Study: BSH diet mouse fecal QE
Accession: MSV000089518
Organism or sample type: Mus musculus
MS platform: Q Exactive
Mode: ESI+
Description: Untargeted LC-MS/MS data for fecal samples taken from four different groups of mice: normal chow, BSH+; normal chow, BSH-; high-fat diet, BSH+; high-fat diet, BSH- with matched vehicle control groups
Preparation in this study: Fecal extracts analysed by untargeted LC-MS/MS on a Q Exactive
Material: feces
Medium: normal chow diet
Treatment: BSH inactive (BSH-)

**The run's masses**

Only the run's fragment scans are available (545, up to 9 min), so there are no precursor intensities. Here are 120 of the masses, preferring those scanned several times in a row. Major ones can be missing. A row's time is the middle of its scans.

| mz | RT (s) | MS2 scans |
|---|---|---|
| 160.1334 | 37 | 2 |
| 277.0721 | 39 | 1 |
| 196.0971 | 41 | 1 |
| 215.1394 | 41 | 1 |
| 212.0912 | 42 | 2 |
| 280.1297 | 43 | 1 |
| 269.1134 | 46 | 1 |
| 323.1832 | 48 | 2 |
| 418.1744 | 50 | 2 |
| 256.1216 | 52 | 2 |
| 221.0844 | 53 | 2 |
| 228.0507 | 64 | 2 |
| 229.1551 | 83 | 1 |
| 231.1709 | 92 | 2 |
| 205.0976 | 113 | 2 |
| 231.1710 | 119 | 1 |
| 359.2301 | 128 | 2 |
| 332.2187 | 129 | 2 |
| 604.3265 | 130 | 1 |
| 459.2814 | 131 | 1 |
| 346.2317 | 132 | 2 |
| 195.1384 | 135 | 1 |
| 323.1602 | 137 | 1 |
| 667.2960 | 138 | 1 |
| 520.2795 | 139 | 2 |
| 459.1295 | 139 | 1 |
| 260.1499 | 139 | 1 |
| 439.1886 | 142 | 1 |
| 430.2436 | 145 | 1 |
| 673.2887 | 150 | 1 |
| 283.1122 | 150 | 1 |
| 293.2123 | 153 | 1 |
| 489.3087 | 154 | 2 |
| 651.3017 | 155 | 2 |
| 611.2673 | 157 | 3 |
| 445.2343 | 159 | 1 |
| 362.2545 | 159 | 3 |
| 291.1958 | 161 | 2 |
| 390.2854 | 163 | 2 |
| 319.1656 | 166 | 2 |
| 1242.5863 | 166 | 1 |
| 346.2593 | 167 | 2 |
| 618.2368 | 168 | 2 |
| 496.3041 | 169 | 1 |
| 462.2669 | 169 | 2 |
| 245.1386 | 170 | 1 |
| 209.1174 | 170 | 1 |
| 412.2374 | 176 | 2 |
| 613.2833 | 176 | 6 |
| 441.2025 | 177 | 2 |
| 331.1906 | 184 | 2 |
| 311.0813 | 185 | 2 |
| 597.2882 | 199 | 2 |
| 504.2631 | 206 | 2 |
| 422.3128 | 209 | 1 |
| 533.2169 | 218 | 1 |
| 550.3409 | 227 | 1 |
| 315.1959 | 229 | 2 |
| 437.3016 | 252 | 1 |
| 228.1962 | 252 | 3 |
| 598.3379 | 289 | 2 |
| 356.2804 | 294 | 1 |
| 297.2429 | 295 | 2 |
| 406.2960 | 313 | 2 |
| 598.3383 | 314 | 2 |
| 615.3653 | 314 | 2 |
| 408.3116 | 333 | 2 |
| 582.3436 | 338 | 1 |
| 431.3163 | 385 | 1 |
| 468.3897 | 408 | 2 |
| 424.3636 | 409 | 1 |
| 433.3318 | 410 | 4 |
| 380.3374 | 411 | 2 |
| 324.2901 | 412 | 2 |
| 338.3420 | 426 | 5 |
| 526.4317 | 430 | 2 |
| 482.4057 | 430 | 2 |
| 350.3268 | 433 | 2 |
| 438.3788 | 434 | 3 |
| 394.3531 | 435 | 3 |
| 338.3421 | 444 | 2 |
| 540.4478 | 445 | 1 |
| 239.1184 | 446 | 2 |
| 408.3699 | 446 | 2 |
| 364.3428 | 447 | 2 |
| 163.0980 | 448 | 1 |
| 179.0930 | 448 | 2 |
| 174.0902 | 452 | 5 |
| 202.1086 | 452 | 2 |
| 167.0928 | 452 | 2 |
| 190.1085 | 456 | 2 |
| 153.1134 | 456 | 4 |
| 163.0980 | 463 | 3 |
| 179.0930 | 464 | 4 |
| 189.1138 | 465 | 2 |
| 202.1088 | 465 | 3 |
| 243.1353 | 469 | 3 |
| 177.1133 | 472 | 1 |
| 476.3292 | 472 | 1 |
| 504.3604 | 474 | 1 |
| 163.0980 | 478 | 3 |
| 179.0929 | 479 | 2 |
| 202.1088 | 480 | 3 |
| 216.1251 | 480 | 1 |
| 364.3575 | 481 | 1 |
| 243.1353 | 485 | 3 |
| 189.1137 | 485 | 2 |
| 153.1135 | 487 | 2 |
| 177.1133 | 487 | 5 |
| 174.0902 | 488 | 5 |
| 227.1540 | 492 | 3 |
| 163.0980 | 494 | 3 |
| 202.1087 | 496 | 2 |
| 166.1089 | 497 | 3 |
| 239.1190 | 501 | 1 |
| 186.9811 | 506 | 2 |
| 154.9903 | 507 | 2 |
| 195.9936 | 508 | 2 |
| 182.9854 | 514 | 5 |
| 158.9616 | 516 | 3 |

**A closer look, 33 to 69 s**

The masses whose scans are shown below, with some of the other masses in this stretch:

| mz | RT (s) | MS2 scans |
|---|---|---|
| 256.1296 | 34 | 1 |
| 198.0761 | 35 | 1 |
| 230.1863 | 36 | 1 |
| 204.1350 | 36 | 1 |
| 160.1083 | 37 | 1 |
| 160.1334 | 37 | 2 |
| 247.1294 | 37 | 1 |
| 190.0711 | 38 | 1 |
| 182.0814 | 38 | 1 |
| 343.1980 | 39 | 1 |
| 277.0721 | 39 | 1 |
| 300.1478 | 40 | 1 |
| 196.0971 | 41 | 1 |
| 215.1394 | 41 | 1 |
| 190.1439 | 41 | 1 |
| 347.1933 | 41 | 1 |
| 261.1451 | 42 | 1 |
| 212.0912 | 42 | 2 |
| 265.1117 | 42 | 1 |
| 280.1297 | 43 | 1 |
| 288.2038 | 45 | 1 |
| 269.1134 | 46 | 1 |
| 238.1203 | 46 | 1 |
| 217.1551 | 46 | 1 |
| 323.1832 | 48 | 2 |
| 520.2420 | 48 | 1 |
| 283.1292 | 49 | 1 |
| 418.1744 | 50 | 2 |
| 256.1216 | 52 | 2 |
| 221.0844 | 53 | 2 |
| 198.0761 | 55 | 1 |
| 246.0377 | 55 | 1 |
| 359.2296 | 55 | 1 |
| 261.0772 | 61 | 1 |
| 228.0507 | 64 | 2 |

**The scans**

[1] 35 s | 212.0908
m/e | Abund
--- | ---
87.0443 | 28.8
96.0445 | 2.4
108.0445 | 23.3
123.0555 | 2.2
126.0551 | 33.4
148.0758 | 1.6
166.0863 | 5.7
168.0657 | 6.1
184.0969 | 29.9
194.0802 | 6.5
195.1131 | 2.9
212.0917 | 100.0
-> Mass differences fit H2O to 194.0802, CO to 184.0969, CH2O2 to 166.0863. Low-mass fragments fit 168.0657 C8H10NO3+, 126.0551 C6H8NO2+, 108.0445 C6H6NO+, 96.0445 C5H6NO+, 87.0443 C4H7O2+.

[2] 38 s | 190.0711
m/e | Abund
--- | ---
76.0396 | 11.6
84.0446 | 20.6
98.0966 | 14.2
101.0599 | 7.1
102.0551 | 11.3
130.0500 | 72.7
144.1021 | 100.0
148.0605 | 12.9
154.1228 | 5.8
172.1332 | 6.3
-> Tentatively N-acetyl-dl-glutamic acid, CC(=O)NC(CCC(=O)O)C(=O)O (C7H11NO5, [M+H]+). Class: Carboxylic acids and derivatives.
Chance of each structure for C7H11NO5 [M+H]+:
  N-acetyl-dl-glutamic acid, CC(=O)NC(CCC(=O)O)C(=O)O 0.57
  something else 0.43
Peak assignments:
  76.0396 C2H6NO2+
  84.0446 C4H6NO+
  101.0599 C5H9O2+ loss of C2H3NO3
  102.0551 C4H8NO2+ loss of C3H4O3
  130.0500 C5H8NO3+ loss of C2H4O2
  148.0605 C5H10NO4+ loss of C2H2O

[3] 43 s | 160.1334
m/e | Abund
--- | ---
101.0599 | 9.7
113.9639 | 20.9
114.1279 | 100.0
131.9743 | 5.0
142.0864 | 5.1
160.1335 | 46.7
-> Ion formula C8H18NO2+; adduct and structure open. Class: Carboxylic acids and derivatives.
Peak assignments:
  101.0599 C5H9O2+ loss of C3H9N
  114.1279 C7H16N+ loss of CH2O2
  160.1335 C8H18NO2+ precursor

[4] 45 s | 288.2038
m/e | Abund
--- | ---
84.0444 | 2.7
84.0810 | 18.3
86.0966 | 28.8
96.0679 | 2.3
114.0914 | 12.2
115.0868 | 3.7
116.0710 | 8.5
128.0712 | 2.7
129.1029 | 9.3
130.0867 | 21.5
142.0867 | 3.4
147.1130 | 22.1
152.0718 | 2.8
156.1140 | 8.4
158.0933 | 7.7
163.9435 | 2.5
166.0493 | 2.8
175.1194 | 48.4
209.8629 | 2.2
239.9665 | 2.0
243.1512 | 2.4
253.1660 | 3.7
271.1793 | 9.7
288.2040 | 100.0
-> C12H26N5O3+; most likely C12H25N5O3 as [M+H]+. No structure assigned.
Chance of each structure for C12H25N5O3 [M+H]+:
  LR dipeptide, CC(C)CC(N)C(=O)NC(CCCN=C(N)N)C(=O)O 0.24
  isoleucylarginine, CCC(C)C(N)C(=O)NC(CCCN=C(N)N)C(=O)O 0.13
  something else 0.63
Peak assignments:
  84.0444 C4H6NO+
  84.0810 C5H10N+
  86.0966 C5H12N+
  114.0914 C6H12NO+
  115.0868 C5H11N2O+
  116.0710 C5H10NO2+
  128.0712 C6H10NO2+
  129.1029 C6H13N2O+
  130.0867 C6H12NO2+
  142.0867 C7H12NO2+
  147.1130 C6H15N2O2+
  152.0718 C8H10NO2+
  156.1140 C7H14N3O+
  158.0933 C6H12N3O2+
  175.1194 C6H15N4O2+
  253.1660 C12H21N4O2+ loss of H2O + NH3
  288.2040 C12H26N5O3+ precursor

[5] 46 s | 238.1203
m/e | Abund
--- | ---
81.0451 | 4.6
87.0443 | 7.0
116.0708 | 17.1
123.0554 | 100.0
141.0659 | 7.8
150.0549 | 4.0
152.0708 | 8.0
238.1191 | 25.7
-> Low-mass fragments fit 152.0708 C8H10NO2+, 141.0659 C6H9N2O2+, 123.0554 C6H7N2O+, 116.0708 C5H10NO2+, 87.0443 C4H7O2+.

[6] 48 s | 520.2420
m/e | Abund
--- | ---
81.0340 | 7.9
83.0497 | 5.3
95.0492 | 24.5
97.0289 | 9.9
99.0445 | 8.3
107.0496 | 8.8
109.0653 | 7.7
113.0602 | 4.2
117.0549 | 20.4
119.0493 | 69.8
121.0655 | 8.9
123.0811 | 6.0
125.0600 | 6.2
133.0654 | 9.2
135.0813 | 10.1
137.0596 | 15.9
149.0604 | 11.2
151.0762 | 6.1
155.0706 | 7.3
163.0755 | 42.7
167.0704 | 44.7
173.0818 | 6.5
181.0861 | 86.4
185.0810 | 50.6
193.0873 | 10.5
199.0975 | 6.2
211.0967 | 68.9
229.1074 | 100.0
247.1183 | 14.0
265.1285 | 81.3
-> Low-mass fragments fit 155.0706 C8H11O3+, 125.0600 C7H9O2+, 123.0811 C8H11O+, 121.0655 C8H9O+, 117.0549 C5H9O3+, 109.0653 C7H9O+, 107.0496 C7H7O+, 99.0445 C5H7O2+, 97.0289 C5H5O2+, 95.0492 C6H7O+, 83.0497 C5H7O+, 81.0340 C5H5O+.

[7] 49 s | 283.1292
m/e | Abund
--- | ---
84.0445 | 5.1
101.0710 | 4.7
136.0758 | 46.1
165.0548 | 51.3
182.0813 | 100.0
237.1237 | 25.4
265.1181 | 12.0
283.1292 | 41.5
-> Tentatively Thr-Tyr, CC(O)C(N)C(=O)NC(Cc1ccc(O)cc1)C(=O)O or a related isomer (C13H18N2O5, [M+H]+). Class: Carboxylic acids and derivatives.
Peak assignments:
  84.0445 C4H6NO+
  101.0710 C4H9N2O+
  136.0758 C8H10NO+
  165.0548 C9H9O3+
  182.0813 C9H12NO3+
  237.1237 C12H17N2O3+ loss of CH2O2
  265.1181 C13H17N2O4+ loss of H2O
  283.1292 C13H19N2O5+ precursor

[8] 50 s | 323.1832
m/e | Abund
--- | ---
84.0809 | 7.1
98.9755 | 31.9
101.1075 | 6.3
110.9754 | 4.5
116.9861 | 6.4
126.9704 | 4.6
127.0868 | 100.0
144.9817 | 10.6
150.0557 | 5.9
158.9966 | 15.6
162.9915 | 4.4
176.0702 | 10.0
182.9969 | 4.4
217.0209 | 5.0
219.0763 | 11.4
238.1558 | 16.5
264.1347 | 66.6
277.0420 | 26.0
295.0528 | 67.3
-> Low-mass fragments fit 127.0868 C6H11N2O+, 101.1075 C5H13N2+, 84.0809 C5H10N+.

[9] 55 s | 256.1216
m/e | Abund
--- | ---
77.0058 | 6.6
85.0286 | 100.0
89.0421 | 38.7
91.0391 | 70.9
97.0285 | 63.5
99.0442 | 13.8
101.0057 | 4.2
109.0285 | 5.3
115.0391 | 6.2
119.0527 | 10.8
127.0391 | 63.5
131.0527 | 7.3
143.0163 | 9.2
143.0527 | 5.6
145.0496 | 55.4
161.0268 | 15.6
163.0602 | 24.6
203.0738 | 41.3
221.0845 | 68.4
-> Tentatively IPTG, CC(C)SC1OC(CO)C(O)C(O)C1O (C9H18O5S, [M+NH4]+). Class: Organooxygen compounds.
Chance of each structure for C9H18O5S [M+NH4]+:
  IPTG, CC(C)SC1OC(CO)C(O)C(O)C1O 0.59
  2-(hydroxymethyl)-6-propylsulfanyloxane-3,4,5-triol, CCCSC1OC(CO)C(O)C(O)C1O 0.11
  CC(C)SC1OC(C(O)CO)C(O)C1O 0.04
  CCCSC1OC(C(O)CO)C(O)C1O 0.03
  something else 0.23
Peak assignments:
  77.0058 C2H5OS+
  85.0286 C4H5O2+
  89.0421 C4H9S+
  91.0391 C3H7O3+
  97.0285 C5H5O2+
  99.0442 C5H7O2+
  101.0057 C4H5OS+
  109.0285 C6H5O2+
  115.0391 C5H7O3+
  119.0527 C5H11OS+
  127.0391 C6H7O3+
  131.0527 C6H11OS+
  143.0163 C6H7O2S+
  143.0527 C7H11OS+
  145.0496 C6H9O4+
  161.0268 C6H9O3S+
  163.0602 C6H11O5+
  203.0738 C9H15O3S+ loss of 2 H2O + NH3
  221.0845 C9H17O4S+ loss of H2O + NH3

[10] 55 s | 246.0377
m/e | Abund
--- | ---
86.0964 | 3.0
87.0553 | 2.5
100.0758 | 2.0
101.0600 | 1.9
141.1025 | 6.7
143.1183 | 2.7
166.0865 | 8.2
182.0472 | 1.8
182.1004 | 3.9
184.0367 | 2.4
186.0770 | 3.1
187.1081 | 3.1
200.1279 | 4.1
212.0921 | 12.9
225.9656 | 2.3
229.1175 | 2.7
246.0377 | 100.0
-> Low-mass fragments fit 87.0553 C3H7N2O+.

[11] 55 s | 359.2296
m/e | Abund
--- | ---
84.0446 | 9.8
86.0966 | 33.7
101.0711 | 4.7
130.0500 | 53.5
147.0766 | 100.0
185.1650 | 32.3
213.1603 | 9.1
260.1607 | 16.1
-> C16H31N4O5+; most likely C16H30N4O5 as [M+H]+. No structure assigned. Class: Polypeptides.
Chance of each structure for C16H30N4O5 [M+H]+:
  Val-Leu-Gln, CC(C)CC(NC(=O)C(N)C(C)C)C(=O)NC(CCC(N)=O)C(=O)O 0.21
  Val-Ile-Gln, CCC(C)C(NC(=O)C(N)C(C)C)C(=O)NC(CCC(N)=O)C(=O)O 0.12
  something else 0.67
Peak assignments:
  84.0446 C4H6NO+
  86.0966 C5H12N+
  101.0711 C4H9N2O+
  130.0500 C5H8NO3+
  147.0766 C5H11N2O3+
  185.1650 C10H21N2O+
  213.1603 C11H21N2O2+
  260.1607 C11H22N3O4+ loss of C5H9NO

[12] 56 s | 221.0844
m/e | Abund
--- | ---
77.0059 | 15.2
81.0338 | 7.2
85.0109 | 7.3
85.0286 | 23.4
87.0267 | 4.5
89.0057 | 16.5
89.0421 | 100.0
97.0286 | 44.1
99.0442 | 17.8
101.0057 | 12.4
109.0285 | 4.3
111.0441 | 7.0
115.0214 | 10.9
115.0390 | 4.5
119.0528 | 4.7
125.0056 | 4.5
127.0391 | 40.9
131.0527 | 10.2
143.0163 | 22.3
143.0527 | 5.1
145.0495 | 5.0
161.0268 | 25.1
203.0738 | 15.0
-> Comes out with scan 9, and the two masses fit one molecule, C9H18O5S, as [M+NH4]+ there and [M+H-H2O]+ here. That would make the ion C9H17O4S+.
Peak assignments:
  77.0059 C2H5OS+
  81.0338 C5H5O+
  85.0109 C4H5S+
  85.0286 C4H5O2+
  87.0267 C4H7S+
  89.0057 C3H5OS+
  89.0421 C4H9S+
  97.0286 C5H5O2+
  99.0442 C5H7O2+
  101.0057 C4H5OS+
  109.0285 C6H5O2+
  111.0441 C6H7O2+
  115.0214 C5H7OS+
  115.0390 C5H7O3+
  119.0528 C5H11OS+
  125.0056 C6H5OS+
  127.0391 C6H7O3+
  131.0527 C6H11OS+ loss of C3H6O3
  143.0163 C6H7O2S+
  143.0527 C7H11OS+ loss of C2H6O3
  145.0495 C6H9O4+ loss of C3H8S
  161.0268 C6H9O3S+ loss of C3H8O
  203.0738 C9H15O3S+ loss of H2O

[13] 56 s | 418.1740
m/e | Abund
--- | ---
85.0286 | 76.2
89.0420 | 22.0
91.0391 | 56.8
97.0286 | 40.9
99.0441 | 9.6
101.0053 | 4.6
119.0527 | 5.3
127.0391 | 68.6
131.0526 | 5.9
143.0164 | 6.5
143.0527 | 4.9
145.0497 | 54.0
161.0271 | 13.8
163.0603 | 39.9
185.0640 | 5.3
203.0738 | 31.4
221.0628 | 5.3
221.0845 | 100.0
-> C15H32NO10S+; most likely C15H28O10S as [M+NH4]+. No structure assigned. Class: Organooxygen compounds.
Chance of each structure for C15H28O10S [M+NH4]+:
  CC(C)SC1OC(CO)C(O)C(O)C1OC1OC(CO)C(O)C(O)C1O 0.10
  CC(C)SC1OC(CO)C(OC2OC(CO)C(O)C(O)C2O)C(O)C1O (in silico) 0.04
  something else 0.86
Peak assignments:
  85.0286 C4H5O2+
  89.0420 C4H9S+
  91.0391 C3H7O3+
  97.0286 C5H5O2+
  99.0441 C5H7O2+
  101.0053 C4H5OS+
  119.0527 C5H11OS+
  127.0391 C6H7O3+
  131.0526 C6H11OS+
  143.0164 C6H7O2S+
  143.0527 C7H11OS+
  145.0497 C6H9O4+
  161.0271 C6H9O3S+
  163.0603 C6H11O5+
  185.0640 C9H13O2S+
  203.0738 C9H15O3S+
  221.0628 C12H13O2S+
  221.0845 C9H17O4S+

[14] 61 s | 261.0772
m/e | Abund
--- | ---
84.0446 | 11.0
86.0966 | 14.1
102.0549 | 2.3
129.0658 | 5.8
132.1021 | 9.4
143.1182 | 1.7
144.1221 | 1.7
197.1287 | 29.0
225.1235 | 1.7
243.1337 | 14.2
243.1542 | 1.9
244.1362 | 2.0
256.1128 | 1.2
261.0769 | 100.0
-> No confident match or formula.

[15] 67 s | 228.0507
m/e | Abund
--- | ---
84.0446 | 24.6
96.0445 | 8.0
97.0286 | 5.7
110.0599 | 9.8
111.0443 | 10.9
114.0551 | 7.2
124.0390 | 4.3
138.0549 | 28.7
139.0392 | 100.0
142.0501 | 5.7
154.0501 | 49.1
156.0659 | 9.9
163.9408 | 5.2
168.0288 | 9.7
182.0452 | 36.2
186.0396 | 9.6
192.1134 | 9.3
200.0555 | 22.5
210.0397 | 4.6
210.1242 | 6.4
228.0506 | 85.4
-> Ion formula C9H10NO6+; adduct and structure open.
Peak assignments:
  84.0446 C4H6NO+
  96.0445 C5H6NO+
  97.0286 C5H5O2+
  110.0599 C6H8NO+
  111.0443 C6H7O2+
  114.0551 C5H8NO2+
  124.0390 C6H6NO2+
  138.0549 C7H8NO2+ loss of C2H2O4
  139.0392 C7H7O3+ loss of C2H3NO3
  142.0501 C6H8NO3+ loss of C3H2O3
  154.0501 C7H8NO3+ loss of C2H2O3
  156.0659 C7H10NO3+ loss of C2O3
  168.0288 C7H6NO4+ loss of C2H4O2
  182.0452 C8H8NO4+ loss of CH2O2
  186.0396 C7H8NO5+ loss of C2H2O
  200.0555 C8H10NO5+ loss of CO
  210.0397 C9H8NO5+ loss of H2O
  228.0506 C9H10NO6+ precursor

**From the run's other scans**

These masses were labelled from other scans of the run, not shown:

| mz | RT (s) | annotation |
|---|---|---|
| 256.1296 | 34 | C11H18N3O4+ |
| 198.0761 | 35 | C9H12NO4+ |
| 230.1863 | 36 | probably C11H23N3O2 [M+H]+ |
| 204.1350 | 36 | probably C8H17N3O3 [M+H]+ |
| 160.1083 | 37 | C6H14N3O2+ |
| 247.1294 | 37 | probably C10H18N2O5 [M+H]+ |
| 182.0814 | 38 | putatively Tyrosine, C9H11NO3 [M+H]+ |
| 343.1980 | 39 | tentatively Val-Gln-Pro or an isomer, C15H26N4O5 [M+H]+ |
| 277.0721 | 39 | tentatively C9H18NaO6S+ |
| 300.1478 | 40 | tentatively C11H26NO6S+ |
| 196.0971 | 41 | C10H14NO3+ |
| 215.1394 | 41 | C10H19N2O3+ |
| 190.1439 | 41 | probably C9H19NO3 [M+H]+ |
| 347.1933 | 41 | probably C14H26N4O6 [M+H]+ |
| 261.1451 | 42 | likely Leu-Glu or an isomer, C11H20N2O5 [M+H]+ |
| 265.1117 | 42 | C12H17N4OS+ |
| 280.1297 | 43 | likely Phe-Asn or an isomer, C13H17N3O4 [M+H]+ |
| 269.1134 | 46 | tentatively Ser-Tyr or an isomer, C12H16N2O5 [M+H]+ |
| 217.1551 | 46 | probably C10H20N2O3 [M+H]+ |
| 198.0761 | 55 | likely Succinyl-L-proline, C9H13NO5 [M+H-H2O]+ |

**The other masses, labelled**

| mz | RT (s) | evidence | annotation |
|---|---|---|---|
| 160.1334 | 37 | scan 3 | C8H18NO2+ |
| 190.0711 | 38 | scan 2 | tentatively N-acetyl-dl-glutamic acid, C7H11NO5 [M+H]+ |
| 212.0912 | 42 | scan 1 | unlabelled |
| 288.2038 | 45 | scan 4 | probably C12H25N5O3 [M+H]+ |
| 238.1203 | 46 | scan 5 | unlabelled |
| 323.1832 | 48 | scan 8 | unlabelled |
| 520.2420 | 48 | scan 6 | unlabelled |
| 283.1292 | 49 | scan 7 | tentatively Thr-Tyr or an isomer, C13H18N2O5 [M+H]+ |
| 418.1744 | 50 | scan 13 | probably C15H28O10S [M+NH4]+ |
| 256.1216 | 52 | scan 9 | tentatively IPTG, C9H18O5S [M+NH4]+, usually a lab contaminant |
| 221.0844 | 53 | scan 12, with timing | probably [M+H-H2O]+ of the molecule that gives 256.1216 (tentatively IPTG), usually a lab contaminant |
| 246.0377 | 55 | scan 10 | unlabelled |
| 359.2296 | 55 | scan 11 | probably C16H30N4O5 [M+H]+ |
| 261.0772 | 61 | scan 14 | unlabelled |
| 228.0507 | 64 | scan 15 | C9H10NO6+ |

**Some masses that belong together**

- At 52 s, 2 masses probably come from one molecule, tentatively IPTG (C9H18O5S), usually a lab contaminant: 256.1216 [M+NH4]+ and 221.0844 [M+H-H2O]+.